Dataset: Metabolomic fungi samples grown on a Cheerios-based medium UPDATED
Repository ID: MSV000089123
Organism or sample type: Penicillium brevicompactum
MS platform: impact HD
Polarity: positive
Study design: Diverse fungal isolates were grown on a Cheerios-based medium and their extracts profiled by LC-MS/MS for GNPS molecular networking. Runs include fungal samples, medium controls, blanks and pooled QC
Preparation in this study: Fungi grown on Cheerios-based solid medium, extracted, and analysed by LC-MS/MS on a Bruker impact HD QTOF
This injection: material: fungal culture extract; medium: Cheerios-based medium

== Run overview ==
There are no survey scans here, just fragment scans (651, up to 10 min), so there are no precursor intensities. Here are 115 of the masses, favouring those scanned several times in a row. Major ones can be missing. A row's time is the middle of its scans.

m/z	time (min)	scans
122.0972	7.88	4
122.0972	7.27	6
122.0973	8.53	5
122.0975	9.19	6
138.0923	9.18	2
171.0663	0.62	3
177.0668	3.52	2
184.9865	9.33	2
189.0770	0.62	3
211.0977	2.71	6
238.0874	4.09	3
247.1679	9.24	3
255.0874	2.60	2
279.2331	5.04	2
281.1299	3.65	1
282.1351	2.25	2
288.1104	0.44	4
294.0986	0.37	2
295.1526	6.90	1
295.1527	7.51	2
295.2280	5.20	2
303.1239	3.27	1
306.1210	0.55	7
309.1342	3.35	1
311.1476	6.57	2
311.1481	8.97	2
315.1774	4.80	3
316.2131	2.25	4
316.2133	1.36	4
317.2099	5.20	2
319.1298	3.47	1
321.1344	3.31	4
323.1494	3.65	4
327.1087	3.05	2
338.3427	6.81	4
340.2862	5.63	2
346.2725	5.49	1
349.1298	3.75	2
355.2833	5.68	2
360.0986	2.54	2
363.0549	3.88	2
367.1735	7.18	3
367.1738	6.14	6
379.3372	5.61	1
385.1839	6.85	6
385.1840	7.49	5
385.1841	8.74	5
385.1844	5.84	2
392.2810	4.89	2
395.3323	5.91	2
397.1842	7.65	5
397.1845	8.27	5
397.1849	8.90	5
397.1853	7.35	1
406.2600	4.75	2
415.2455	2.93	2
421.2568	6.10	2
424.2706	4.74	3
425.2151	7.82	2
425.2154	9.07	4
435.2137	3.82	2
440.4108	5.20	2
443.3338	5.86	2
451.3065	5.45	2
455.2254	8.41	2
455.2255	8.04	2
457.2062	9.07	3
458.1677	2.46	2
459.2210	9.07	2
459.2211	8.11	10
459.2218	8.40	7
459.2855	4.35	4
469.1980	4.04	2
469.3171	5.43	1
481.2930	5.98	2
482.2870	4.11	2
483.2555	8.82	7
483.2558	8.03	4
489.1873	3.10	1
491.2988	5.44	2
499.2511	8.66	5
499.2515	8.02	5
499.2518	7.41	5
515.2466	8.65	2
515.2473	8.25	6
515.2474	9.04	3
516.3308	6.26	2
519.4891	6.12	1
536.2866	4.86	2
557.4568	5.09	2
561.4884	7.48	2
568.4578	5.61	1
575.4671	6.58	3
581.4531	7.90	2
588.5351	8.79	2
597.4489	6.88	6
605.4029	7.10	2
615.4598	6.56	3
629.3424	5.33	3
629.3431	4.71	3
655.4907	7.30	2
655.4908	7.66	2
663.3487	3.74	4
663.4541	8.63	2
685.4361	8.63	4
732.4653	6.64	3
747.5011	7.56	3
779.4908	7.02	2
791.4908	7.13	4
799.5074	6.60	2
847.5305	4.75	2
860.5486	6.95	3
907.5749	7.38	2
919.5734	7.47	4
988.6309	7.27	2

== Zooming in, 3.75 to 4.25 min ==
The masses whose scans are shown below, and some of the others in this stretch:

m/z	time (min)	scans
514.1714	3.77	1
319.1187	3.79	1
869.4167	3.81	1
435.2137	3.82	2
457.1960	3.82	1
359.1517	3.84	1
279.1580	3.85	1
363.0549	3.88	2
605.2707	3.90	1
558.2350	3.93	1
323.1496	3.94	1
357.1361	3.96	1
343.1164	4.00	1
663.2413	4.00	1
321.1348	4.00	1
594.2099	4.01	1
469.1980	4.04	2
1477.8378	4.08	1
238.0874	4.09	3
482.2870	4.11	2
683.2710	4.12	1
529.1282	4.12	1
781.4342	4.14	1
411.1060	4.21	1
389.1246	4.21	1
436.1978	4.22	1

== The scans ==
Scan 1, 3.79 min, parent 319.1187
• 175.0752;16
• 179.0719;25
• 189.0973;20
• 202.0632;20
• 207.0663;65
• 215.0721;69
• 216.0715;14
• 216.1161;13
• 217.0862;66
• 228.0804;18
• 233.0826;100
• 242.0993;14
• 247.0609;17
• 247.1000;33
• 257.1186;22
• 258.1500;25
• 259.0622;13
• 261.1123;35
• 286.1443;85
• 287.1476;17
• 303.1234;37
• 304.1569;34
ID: Ion C17H19O6+, likely [M+H]+ of C17H18O6; structure open.
Fragment ions:
261.1123 C15H17O4+ loss of C2H2O2
259.0622 C14H11O5+ loss of C3H8O
257.1186 C16H17O3+ loss of CH2O3
247.1000 C14H15O4+ loss of C3H4O2
247.0609 C13H11O5+ loss of C4H8O
233.0826 C13H13O4+ loss of C4H6O2
217.0862 C13H13O3+
215.0721 C13H11O3+
207.0663 C11H11O4+
179.0719 C10H11O3+
175.0752 C11H11O2+

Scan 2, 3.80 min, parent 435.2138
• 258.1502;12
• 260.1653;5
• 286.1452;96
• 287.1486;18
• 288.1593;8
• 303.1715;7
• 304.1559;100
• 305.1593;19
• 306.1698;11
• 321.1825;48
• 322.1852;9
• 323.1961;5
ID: [M+H]+ of C22H30N2O7; probably Himeic acid E, CC(CC(=O)NC(=O)c1c[nH]c(C=CCCCCCCCCC(=O)O)cc1=O)C(=O)O or a near isomer. Class: Fatty Acyls.
Fragment ions:
321.1825 C17H25N2O4+
304.1559 C17H22NO4+
303.1715 C17H23N2O3+
286.1452 C17H20NO3+
260.1653 C16H22NO2+
258.1502 C16H20NO2+

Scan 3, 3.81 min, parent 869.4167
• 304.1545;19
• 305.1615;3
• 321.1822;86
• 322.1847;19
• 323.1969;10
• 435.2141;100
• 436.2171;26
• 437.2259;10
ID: Appears at about the same time as scan 2, and together they fit one molecule, C22H30N2O7, as [M+H]+ there and [2M+H]+ here. So this ion is probably C44H61N4O14+.
Fragment ions:
321.1822 C17H25N2O4+

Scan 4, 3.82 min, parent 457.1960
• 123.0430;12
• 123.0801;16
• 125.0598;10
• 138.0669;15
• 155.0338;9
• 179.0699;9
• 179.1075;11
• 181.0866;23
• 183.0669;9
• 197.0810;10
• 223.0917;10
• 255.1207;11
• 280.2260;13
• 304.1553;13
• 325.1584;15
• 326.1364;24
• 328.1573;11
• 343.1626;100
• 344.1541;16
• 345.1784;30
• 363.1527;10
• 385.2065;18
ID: Comes out with scan 2, and together they fit one molecule, C22H30N2O7, as [M+H]+ there and [M+Na]+ here. Tentatively Himeic acid E, CC(CC(=O)NC(=O)c1c[nH]c(C=CCCCCCCCCC(=O)O)cc1=O)C(=O)O or a related isomer (C22H30N2O7, [M+Na]+). Class: Fatty Acyls. Another ion of the same compound would help confirm this.
Fragment ions:
363.1527 C16H24N2NaO6+ loss of C6H6O
344.1541 C19H22NO5+
328.1573 C19H22NO4+
326.1364 C17H21NNaO4+
325.1584 C19H21N2O3+
183.0669 C9H11O4+
181.0866 C10H13O3+
179.1075 C11H15O2+
179.0699 C8H12NaO3+
155.0338 C7H7O4+
125.0598 C7H9O2+

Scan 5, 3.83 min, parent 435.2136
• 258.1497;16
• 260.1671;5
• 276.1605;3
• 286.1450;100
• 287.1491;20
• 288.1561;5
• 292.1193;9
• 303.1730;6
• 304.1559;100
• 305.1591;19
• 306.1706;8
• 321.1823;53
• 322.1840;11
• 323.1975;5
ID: [M+H]+ of C22H30N2O7; probably Himeic acid E, CC(CC(=O)NC(=O)c1c[nH]c(C=CCCCCCCCCC(=O)O)cc1=O)C(=O)O or a near isomer. Class: Fatty Acyls.
Fragment ions:
323.1975 C17H27N2O4+
321.1823 C17H25N2O4+
306.1706 C17H24NO4+
304.1559 C17H22NO4+
303.1730 C17H23N2O3+
292.1193 C15H18NO5+
286.1450 C17H20NO3+
260.1671 C16H22NO2+
258.1497 C16H20NO2+

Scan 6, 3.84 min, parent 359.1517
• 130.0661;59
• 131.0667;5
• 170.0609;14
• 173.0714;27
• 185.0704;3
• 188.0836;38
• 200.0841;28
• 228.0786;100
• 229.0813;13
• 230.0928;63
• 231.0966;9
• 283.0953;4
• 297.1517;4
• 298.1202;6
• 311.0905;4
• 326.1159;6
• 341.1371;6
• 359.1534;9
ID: Ion C21H19N4O2+, likely [M+H]+ of C21H18N4O2; structure open. Class: Diazanaphthalenes.
Fragment ions:
359.1534 C21H19N4O2+ (precursor)
230.0928 C12H12N3O2+
228.0786 C12H10N3O2+
200.0841 C11H10N3O+
188.0836 C10H10N3O+
173.0714 C10H9N2O+
170.0609 C11H8NO+
130.0661 C9H8N+

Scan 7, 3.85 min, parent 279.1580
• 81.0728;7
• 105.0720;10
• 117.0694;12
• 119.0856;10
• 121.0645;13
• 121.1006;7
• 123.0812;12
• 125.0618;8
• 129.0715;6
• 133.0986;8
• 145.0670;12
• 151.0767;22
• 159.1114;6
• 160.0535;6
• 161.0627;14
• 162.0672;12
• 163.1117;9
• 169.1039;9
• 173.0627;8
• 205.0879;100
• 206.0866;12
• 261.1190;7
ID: Ion formula probably C16H23O4+. This scan alone may not settle the call.
Fragment ions:
205.0879 C12H13O3+ loss of C4H10O
163.1117 C11H15O+
151.0767 C9H11O2+
145.0670 C10H9O+
129.0715 C10H9+
123.0812 C8H11O+
121.0645 C8H9O+
119.0856 C9H11+
117.0694 C9H9+

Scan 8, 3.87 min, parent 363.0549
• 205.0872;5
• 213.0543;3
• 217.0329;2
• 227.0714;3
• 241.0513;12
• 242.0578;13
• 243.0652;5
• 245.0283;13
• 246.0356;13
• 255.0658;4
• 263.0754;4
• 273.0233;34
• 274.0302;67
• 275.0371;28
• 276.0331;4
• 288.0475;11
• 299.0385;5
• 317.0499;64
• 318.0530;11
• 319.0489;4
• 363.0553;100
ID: Reads as iron adduct ion (FeC16H19O6+).

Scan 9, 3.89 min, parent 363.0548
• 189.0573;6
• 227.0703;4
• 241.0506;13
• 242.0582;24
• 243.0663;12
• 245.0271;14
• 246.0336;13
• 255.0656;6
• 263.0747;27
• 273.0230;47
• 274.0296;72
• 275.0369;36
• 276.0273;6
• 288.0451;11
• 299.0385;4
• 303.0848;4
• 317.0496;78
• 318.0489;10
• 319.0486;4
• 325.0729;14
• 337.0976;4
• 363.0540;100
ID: Reads as iron adduct ion (FeC16H19O6+).

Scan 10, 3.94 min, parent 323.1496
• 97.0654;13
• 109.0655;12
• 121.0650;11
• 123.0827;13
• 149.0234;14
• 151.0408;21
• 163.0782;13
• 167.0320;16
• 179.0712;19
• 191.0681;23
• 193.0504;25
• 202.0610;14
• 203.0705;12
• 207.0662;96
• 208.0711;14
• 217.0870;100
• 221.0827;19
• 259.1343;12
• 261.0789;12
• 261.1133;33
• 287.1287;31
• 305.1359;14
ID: Ion C17H23O6+, likely [M+H]+ of C17H22O6; structure open.
Fragment ions:
287.1287 C17H19O4+ loss of 2 H2O
261.1133 C15H17O4+ loss of C2H6O2
261.0789 C14H13O5+
259.1343 C16H19O3+ loss of CH2O2 + H2O
221.0827 C12H13O4+
217.0870 C13H13O3+
207.0662 C11H11O4+
203.0705 C12H11O3+
193.0504 C10H9O4+
179.0712 C10H11O3+
151.0408 C8H7O3+
149.0234 C8H5O3+
121.0650 C8H9O+
109.0655 C7H9O+
97.0654 C6H9O+

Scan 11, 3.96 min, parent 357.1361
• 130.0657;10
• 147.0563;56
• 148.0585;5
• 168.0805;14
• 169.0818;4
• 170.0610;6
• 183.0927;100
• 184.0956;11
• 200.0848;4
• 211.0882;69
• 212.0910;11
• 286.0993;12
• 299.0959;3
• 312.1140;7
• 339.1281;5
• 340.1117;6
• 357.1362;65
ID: Ion C21H17N4O2+, likely [M+H]+ of C21H16N4O2; structure open.
Fragment ions:
357.1362 C21H17N4O2+ (precursor)
340.1117 C21H14N3O2+ loss of NH3
339.1281 C21H15N4O+ loss of H2O
312.1140 C20H14N3O+ loss of CH3NO
286.0993 C18H12N3O+ loss of C3H5NO
211.0882 C13H11N2O+
183.0927 C12H11N2+
170.0610 C11H8NO+
147.0563 C8H7N2O+
130.0657 C9H8N+
Structure candidates for C21H16N4O2 [M+H]+, most likely first:
CC12NC(=O)C(Cc3c1[nH]c1ccccc31)n1c2nc2ccccc2c1=O (0.15)
none of these (0.85)

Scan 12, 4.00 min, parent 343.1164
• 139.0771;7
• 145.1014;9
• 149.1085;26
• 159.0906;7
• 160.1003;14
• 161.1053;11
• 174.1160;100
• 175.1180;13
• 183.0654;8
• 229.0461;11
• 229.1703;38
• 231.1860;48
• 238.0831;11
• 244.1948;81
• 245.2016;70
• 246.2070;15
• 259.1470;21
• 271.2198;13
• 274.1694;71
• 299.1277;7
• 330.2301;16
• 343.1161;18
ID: Ion formula C17H20NaO6+; adduct and structure open. This scan alone may not settle the call. Some main peaks are unassigned, so the spectrum may be mixed.

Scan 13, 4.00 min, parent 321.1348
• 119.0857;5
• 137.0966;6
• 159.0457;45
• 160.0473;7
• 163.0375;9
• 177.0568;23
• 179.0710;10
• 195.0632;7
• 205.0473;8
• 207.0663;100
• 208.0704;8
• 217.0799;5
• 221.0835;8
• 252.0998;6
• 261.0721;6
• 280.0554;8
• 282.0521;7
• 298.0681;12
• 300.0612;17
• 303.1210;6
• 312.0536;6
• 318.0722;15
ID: Ion C17H21O6+, likely [M+H]+ of C17H20O6; structure open. Class: Isocoumarans.
Fragment ions:
221.0835 C12H13O4+
207.0663 C11H11O4+
179.0710 C10H11O3+
177.0568 C10H9O3+
159.0457 C10H7O2+
137.0966 C9H13O+
119.0857 C9H11+
Structure candidates for C17H20O6 [M+H]+, most likely first:
COc1c(C)c2c(c(O)c1CC=CCCCC(=O)O)C(=O)OC2 (0.21)
mycophenolic acid, COc1c(C)c2c(c(O)c1CC=C(C)CCC(=O)O)C(=O)OC2 (0.14)
COc1c(C)c2c(c(O)c1CCC(C)=CCC(=O)O)C(=O)OC2 (0.06)
COc1c(C)c2c(c(O)c1CC=C(C)CCC(=O)O)CC(=O)O2 (0.03)
COc1c(C)c2c(c(O)c1CC=C(C)CCC(=O)O)C(=O)CO2 (0.03)
none of these (0.53)

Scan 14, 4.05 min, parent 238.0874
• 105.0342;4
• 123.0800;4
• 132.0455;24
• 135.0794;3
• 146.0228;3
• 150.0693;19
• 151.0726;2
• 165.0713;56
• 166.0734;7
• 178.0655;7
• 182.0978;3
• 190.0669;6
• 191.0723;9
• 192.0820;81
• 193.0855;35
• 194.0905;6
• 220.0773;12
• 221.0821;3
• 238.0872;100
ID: Ion formula C15H12NO2+; adduct and structure open. Class: Quinolines and derivatives.
Fragment ions:
238.0872 C15H12NO2+ (precursor)
220.0773 C15H10NO+ loss of H2O
192.0820 C14H10N+ loss of CH2O2
190.0669 C14H8N+ loss of CH4O2
178.0655 C13H8N+ loss of C2H4O2
165.0713 C13H9+ loss of C2H3NO2
132.0455 C8H6NO+
105.0342 C7H5O+

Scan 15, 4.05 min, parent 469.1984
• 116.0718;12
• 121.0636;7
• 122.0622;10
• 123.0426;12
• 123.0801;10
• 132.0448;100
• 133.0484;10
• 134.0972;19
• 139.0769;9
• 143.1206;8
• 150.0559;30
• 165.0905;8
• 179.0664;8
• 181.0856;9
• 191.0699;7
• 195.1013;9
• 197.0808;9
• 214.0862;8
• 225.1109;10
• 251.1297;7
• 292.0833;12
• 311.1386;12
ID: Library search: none. No confident formula. Low-mass fragments fit 134.0972 C9H12N+, 116.0718 C5H10NO2+.

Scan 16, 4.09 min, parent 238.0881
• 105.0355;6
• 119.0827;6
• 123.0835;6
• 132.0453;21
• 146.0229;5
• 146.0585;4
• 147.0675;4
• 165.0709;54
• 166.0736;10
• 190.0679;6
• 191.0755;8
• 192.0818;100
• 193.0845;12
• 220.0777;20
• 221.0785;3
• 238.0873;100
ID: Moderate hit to Viridicatin, O=c1[nH]c2ccccc2c(-c2ccccc2)c1O; C15H11NO2 as [M+H]+. The formula is firmer than the structure. Compound class: Organoheterocyclic compounds / Quinolines and derivatives.
Fragment ions:
238.0873 C15H12NO2+ (precursor)
220.0777 C15H10NO+ loss of H2O
192.0818 C14H10N+ loss of CH2O2
165.0709 C13H9+ loss of C2H3NO2
132.0453 C8H6NO+

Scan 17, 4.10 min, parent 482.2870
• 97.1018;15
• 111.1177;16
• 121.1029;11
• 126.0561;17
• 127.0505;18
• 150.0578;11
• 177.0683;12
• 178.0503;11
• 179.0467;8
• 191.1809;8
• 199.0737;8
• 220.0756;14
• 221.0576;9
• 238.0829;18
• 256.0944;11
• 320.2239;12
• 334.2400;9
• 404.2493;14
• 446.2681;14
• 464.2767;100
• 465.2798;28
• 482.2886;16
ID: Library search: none. No confident formula. Neutral losses: H2O to 464.2767, 2 H2O to 446.2681. Low-mass fragments fit 121.1029 C9H13+, 111.1177 C8H15+, 97.1018 C7H13+.

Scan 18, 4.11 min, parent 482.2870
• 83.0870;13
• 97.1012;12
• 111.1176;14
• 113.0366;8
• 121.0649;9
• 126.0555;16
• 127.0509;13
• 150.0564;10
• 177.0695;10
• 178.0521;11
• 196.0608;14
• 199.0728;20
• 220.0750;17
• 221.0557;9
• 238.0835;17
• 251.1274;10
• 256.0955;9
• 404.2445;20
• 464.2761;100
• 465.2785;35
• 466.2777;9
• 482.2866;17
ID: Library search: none. No confident formula. Neutral losses: H2O to 464.2761. Low-mass fragments fit 111.1176 C8H15+, 97.1012 C7H13+, 83.0870 C6H11+.

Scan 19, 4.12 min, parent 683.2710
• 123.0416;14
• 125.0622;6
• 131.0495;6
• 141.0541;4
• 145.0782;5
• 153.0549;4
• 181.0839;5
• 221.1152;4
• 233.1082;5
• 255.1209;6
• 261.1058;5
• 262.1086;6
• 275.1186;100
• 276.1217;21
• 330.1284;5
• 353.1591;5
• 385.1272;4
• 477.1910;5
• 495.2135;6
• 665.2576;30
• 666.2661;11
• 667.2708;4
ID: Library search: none. Candidate ion formulas, none certain: C31H43N2O15+, score 0.33.

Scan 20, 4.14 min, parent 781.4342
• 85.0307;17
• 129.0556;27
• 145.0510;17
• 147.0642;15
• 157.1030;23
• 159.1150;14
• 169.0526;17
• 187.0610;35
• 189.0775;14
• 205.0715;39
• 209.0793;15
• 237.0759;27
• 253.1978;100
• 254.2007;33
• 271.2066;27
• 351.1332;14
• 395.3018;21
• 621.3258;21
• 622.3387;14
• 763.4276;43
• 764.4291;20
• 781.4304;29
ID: Ion C41H65O14+, likely [M+H]+ of C41H64O14; structure open. Class: Steroids and steroid derivatives.
Fragment ions:
763.4276 C41H63O13+ loss of H2O
395.3018 C20H43O7+
351.1332 C14H23O10+
271.2066 C19H27O+
253.1978 C19H25+
237.0759 C12H13O5+
205.0715 C8H13O6+
189.0775 C8H13O5+
187.0610 C8H11O5+
157.1030 C12H13+
145.0510 C6H9O4+
129.0556 C6H9O3+

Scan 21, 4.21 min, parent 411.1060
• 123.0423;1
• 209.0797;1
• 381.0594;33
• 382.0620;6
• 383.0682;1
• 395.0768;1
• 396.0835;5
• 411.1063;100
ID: Ion C20H20NaO8+, likely [M+Na]+ of C20H20O8; structure open. Class: Flavonoids.
Fragment ions:
411.1063 C20H20NaO8+ (precursor)
395.0768 C19H16NaO8+ loss of CH4
381.0594 C18H14NaO8+ loss of C2H6

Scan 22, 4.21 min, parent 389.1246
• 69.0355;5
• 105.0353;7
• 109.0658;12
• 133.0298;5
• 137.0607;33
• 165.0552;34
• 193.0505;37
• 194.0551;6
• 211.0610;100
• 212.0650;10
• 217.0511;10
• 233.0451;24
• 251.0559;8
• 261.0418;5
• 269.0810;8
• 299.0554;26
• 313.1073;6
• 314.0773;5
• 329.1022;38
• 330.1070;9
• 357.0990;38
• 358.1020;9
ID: Appears at about the same time as scan 21, and together they fit one molecule, C20H20O8, as [M+Na]+ there and [M+H]+ here. Neutral formula C20H20O8 ([M+H]+); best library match 3-O-methylfunicone, SMILES CC=Cc1occ(C(=O)c2c(OC)cc(OC)cc2C(=O)OC)c(=O)c1OC. Regioisomers cannot be ruled out by MS2. Compound class: Organooxygen compounds.
Fragment ions:
357.0990 C19H17O7+ loss of CH4O
329.1022 C18H17O6+ loss of C2H4O2
313.1073 C18H17O5+ loss of C2H4O3
299.0554 C16H11O6+ loss of C4H10O2
269.0810 C16H13O4+
261.0418 C13H9O6+
251.0559 C12H11O6+
233.0451 C12H9O5+
217.0511 C12H9O4+
211.0610 C10H11O5+
193.0505 C10H9O4+
165.0552 C9H9O3+
133.0298 C8H5O2+
109.0658 C7H9O+
105.0353 C7H5O+ benzoyl

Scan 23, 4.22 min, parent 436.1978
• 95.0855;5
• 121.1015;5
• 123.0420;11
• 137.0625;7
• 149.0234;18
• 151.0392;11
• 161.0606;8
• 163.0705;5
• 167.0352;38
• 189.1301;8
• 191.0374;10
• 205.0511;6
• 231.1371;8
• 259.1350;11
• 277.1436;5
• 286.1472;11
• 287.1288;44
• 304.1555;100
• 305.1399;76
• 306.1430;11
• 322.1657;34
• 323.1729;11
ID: [M+H]+ of C22H29NO8. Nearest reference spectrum Himeic Acid A, C(C)(CC(=O)NC(=O)c1coc(C=CCCCCCCCCC(=O)O)cc1=O)C(=O)O; the fit is partial, so an isomer is as likely. Chain, branch and double-bond positions are not determined. Compound class: Fatty Acyls.
Fragment ions:
322.1657 C17H24NO5+
305.1399 C17H21O5+
304.1555 C17H22NO4+
287.1288 C17H19O4+
259.1350 C16H19O3+
205.0511 C11H9O4+
189.1301 C13H17O+
167.0352 C8H7O4+
161.0606 C10H9O2+
151.0392 C8H7O3+
149.0234 C8H5O3+

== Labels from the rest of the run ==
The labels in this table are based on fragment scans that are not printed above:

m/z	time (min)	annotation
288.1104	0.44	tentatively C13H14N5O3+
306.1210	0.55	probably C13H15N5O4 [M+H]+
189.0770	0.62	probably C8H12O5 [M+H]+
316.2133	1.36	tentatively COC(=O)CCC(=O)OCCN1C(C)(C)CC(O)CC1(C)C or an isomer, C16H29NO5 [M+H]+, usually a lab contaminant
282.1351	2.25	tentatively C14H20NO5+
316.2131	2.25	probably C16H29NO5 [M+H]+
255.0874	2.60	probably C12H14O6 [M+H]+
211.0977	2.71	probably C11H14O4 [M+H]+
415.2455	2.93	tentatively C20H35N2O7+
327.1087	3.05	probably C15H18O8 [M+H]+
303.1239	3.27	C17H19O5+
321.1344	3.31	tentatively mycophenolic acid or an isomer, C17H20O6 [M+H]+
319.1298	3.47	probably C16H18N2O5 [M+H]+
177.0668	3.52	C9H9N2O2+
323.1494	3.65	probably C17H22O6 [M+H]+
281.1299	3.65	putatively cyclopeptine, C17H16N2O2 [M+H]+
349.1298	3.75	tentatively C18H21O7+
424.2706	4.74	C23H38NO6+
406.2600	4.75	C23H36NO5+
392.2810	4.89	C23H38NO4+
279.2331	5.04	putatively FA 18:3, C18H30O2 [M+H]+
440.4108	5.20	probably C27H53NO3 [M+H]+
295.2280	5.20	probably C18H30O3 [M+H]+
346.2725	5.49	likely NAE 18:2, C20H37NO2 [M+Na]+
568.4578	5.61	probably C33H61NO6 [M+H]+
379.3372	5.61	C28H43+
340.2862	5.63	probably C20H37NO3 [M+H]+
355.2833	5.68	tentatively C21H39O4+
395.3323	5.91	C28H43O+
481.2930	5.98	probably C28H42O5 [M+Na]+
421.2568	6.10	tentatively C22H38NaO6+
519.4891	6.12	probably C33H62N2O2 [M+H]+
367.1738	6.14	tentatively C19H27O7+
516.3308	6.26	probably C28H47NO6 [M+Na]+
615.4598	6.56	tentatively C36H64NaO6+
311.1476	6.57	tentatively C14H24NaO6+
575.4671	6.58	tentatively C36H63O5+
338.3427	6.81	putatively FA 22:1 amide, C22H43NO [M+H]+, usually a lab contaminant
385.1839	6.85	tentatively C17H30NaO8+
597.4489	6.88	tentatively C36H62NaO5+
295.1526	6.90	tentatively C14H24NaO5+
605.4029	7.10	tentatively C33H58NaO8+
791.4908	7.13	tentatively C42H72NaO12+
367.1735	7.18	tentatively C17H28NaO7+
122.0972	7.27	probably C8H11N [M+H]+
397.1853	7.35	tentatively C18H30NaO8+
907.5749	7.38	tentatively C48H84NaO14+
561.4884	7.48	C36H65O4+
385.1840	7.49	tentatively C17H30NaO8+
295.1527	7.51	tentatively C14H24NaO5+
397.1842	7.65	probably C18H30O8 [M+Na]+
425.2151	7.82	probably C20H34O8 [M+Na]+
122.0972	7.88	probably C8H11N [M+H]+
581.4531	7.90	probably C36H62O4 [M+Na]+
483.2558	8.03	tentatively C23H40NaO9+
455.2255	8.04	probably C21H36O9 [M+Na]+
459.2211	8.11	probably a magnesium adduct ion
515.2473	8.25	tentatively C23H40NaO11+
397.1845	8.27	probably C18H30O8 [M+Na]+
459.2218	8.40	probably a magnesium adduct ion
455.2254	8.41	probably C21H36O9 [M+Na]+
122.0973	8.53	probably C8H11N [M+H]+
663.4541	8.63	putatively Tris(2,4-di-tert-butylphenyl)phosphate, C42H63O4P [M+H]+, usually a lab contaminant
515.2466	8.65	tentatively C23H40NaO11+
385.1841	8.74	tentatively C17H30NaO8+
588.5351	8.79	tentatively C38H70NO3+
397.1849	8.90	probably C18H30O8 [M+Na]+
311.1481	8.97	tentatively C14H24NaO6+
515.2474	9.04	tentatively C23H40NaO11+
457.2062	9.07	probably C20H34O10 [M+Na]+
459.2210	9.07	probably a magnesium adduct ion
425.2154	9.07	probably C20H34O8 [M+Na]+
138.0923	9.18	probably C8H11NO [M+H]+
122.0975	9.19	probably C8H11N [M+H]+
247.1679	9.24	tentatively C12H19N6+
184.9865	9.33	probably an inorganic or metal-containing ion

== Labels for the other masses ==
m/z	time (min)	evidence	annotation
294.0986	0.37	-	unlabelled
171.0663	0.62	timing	probably [M+H-H2O]+ of the molecule that gives 189.0770 (C8H12O5)
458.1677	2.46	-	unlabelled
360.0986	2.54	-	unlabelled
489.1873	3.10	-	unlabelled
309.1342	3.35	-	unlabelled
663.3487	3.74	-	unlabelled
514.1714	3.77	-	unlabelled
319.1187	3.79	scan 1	probably C17H18O6 [M+H]+
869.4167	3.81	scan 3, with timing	probably [2M+H]+ of the molecule that gives 435.2137 (likely Himeic acid E or an isomer)
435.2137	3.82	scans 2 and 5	likely Himeic acid E or an isomer, C22H30N2O7 [M+H]+
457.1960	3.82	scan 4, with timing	probably [M+Na]+ of the molecule that gives 435.2137 (likely Himeic acid E or an isomer)
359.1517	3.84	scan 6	probably C21H18N4O2 [M+H]+
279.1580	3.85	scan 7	tentatively C16H23O4+
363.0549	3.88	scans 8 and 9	probably an iron adduct ion
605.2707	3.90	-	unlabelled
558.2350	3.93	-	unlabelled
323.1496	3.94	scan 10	probably C17H22O6 [M+H]+
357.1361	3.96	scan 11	probably C21H16N4O2 [M+H]+
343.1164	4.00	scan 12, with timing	probably [M+Na]+ of the molecule that gives 321.1348 (C17H20O6)
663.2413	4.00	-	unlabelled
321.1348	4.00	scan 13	probably C17H20O6 [M+H]+
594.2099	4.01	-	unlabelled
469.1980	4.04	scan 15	unlabelled
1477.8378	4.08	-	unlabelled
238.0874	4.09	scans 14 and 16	tentatively Viridicatin or an isomer, C15H11NO2 [M+H]+
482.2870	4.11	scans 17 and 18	unlabelled
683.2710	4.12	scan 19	unlabelled
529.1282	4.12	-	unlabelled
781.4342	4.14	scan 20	probably C41H64O14 [M+H]+
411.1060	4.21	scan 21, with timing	probably [M+Na]+ of the molecule that gives 389.1246 (putatively 3-O-methylfunicone)
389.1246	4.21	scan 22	putatively 3-O-methylfunicone, C20H20O8 [M+H]+
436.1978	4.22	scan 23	tentatively Himeic Acid A or an isomer, C22H29NO8 [M+H]+
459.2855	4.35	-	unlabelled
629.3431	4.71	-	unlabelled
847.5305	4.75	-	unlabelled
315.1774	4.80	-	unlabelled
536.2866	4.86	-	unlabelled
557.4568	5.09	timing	probably [2M+H]+ of the molecule that gives 279.2331 (putatively FA 18:3)
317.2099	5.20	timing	probably [M+Na]+ of the molecule that gives 295.2280 (C18H30O3)
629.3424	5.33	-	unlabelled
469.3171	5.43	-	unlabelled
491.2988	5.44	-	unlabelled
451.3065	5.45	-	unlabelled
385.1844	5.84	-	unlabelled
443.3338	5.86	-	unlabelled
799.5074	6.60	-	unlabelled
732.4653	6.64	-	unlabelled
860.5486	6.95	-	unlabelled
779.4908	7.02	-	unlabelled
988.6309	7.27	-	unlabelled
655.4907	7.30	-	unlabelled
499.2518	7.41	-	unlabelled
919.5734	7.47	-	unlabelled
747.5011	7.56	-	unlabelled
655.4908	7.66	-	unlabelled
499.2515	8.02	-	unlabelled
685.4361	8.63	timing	probably [M+Na]+ of the molecule that gives 663.4541 (putatively Tris(2,4-di-tert-butylphenyl)phosphate), usually a lab contaminant
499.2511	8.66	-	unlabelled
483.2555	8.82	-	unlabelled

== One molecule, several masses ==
- At 0.62 min, 2 masses probably come from one molecule, C8H12O5: 189.0770 [M+H]+ and 171.0663 [M+H-H2O]+.
- At 3.82 min, 3 masses probably come from one molecule, likely Himeic acid E or an isomer (C22H30N2O7): 435.2137 [M+H]+, 457.1960 [M+Na]+ and 869.4167 [2M+H]+.
- At 4.00 min, 2 masses probably come from one molecule, C17H20O6: 321.1348 [M+H]+ and 343.1164 [M+Na]+.
- At 4.21 min, 2 masses probably come from one molecule, putatively 3-O-methylfunicone (C20H20O8): 389.1246 [M+H]+ and 411.1060 [M+Na]+.
- At 5.04 min, 2 masses probably come from one molecule, putatively FA 18:3 (C18H30O2): 279.2331 [M+H]+ and 557.4568 [2M+H]+.
- At 5.20 min, 2 masses probably come from one molecule, C18H30O3: 295.2280 [M+H]+ and 317.2099 [M+Na]+.
- At 8.63 min, 2 masses probably come from one molecule, putatively Tris(2,4-di-tert-butylphenyl)phosphate (C42H63O4P), usually a lab contaminant: 663.4541 [M+H]+ and 685.4361 [M+Na]+.